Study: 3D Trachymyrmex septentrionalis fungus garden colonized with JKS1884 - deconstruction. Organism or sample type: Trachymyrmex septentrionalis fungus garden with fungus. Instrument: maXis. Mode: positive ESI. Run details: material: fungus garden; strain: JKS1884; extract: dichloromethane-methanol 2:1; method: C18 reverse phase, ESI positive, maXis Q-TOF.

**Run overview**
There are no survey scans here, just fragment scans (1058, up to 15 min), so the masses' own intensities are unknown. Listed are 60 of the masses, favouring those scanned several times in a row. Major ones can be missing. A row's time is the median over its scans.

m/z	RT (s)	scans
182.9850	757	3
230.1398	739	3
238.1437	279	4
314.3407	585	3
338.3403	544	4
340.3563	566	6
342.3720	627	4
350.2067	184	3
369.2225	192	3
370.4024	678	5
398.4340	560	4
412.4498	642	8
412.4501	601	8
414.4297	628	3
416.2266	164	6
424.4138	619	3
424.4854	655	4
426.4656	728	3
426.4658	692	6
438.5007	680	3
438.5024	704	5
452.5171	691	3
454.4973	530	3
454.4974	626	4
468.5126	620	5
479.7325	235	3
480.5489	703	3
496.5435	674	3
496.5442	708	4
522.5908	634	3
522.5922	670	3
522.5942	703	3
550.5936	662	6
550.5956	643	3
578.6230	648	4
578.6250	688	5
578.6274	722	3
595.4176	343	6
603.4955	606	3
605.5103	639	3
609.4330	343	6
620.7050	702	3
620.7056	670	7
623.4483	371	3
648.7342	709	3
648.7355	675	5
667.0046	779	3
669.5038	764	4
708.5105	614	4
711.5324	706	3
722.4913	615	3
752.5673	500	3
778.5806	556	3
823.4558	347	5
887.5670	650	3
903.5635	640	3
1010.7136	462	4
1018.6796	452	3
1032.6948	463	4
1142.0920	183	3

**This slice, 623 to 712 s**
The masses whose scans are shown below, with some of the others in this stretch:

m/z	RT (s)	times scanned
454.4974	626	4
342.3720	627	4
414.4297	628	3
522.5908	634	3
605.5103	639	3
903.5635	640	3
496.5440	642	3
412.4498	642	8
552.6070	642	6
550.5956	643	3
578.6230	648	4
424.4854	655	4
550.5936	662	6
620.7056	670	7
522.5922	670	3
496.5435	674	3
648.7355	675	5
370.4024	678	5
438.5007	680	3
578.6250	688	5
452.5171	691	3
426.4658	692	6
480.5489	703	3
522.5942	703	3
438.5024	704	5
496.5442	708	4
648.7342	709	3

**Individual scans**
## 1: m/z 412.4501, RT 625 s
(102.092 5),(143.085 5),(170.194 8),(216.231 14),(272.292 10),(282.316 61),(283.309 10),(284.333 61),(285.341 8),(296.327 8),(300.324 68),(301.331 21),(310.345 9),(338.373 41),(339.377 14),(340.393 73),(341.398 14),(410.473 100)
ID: Best ion formula, uncertain: C27H58NO+. This scan alone may not settle the call.

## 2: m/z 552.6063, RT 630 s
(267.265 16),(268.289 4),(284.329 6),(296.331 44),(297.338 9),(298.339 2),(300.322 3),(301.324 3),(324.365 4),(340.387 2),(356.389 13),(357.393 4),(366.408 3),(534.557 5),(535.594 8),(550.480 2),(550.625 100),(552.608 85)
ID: Best ion formula, uncertain: C37H78NO+.

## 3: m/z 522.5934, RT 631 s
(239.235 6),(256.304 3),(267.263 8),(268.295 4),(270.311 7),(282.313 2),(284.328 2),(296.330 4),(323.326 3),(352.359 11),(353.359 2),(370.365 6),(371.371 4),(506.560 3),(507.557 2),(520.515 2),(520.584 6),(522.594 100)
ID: Unknown.

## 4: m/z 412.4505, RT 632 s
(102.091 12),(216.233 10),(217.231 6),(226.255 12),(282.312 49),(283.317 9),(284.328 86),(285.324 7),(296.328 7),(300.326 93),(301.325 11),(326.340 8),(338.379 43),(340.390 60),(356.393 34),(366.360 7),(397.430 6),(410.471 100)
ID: The ion is C27H58NO+. This scan alone may not settle the call. Much of the strong signal is not assigned to this ion.

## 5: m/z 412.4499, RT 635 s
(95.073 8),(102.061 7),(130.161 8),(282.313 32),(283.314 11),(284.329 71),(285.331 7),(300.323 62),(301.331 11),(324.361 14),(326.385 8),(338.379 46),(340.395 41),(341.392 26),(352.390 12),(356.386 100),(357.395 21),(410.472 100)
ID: Best ion formula, uncertain: C27H58NO+. This scan alone may not settle the call.

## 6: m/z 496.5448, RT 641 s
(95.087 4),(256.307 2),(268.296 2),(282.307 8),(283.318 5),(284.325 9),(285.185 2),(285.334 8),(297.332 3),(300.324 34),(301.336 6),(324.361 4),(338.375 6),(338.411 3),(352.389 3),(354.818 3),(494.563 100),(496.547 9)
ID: Best ion formula, uncertain: C33H70NO+. This scan alone may not settle the call. Much of the strong signal is not assigned to this ion.

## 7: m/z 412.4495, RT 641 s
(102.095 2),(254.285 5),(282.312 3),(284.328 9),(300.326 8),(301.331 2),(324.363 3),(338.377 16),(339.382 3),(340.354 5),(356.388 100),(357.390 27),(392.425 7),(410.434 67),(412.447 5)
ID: Best ion formula, uncertain: C27H58NO+. (p = 0.66).
Fragment ions: 254.285: C17H36N+; 300.326: C19H42NO+; 338.377: C23H48N+ (C4H10O lost); 356.388: C23H50NO+ (C4H8 lost)

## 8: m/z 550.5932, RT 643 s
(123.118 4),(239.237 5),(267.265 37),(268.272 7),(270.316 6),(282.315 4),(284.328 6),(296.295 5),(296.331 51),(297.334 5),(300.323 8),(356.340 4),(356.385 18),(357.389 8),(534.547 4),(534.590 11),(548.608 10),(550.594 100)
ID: Best ion formula, uncertain: C37H76NO+. This scan alone may not settle the call.

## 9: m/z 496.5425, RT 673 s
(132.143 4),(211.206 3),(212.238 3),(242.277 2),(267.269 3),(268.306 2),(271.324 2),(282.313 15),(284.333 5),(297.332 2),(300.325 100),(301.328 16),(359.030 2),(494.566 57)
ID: The ion is C33H70NO+. (p = 1.00).
Fragment ions: 284.333: C19H42N+; 300.325: C19H42NO+

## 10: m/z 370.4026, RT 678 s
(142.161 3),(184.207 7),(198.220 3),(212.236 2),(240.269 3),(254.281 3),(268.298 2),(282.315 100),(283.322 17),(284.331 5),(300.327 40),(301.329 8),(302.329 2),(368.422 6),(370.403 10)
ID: The ion is C24H52NO+. (p = 0.99). Likely class: Organonitrogen compounds.
Fragment ions: 184.207: C12H26N+; 282.315: C19H40N+ (C5H12O lost); 284.331: C19H42N+ (C5H10O lost); 300.327: C19H42NO+ (C5H10 lost); 370.403: precursor

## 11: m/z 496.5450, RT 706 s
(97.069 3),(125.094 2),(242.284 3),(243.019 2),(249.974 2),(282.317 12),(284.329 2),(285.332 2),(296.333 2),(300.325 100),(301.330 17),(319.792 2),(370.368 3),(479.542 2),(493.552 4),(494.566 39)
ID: The ion is C33H70NO+. (p = 1.00).
Fragment ions: 282.317: C19H40N+; 300.325: C19H42NO+

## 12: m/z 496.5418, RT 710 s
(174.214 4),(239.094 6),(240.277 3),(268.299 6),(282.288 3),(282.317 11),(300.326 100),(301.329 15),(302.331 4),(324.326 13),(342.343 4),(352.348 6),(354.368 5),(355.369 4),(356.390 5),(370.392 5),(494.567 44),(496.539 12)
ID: The ion is C33H70NO+. (p = 1.00).
Fragment ions: 268.299: C18H38N+; 282.317: C19H40N+; 300.326: C19H42NO+; 356.390: C23H50NO+

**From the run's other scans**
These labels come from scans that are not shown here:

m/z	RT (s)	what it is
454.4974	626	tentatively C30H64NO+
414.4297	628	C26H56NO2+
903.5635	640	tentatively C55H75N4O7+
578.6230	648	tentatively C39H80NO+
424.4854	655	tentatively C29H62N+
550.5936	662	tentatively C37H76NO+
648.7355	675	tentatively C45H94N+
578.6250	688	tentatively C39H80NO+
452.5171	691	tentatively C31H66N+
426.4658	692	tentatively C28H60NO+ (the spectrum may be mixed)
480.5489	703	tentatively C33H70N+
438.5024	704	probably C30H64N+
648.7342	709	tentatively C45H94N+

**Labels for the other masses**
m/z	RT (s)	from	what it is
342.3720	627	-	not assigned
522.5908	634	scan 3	not assigned
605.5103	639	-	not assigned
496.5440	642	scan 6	tentatively C33H70NO+ (the spectrum may be mixed)
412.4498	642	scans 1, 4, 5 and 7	tentatively C27H58NO+
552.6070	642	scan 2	tentatively C37H78NO+
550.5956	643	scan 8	tentatively C37H76NO+
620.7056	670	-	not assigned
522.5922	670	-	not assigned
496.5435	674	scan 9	C33H70NO+
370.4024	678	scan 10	C24H52NO+
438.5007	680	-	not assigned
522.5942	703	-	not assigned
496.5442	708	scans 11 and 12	C33H70NO+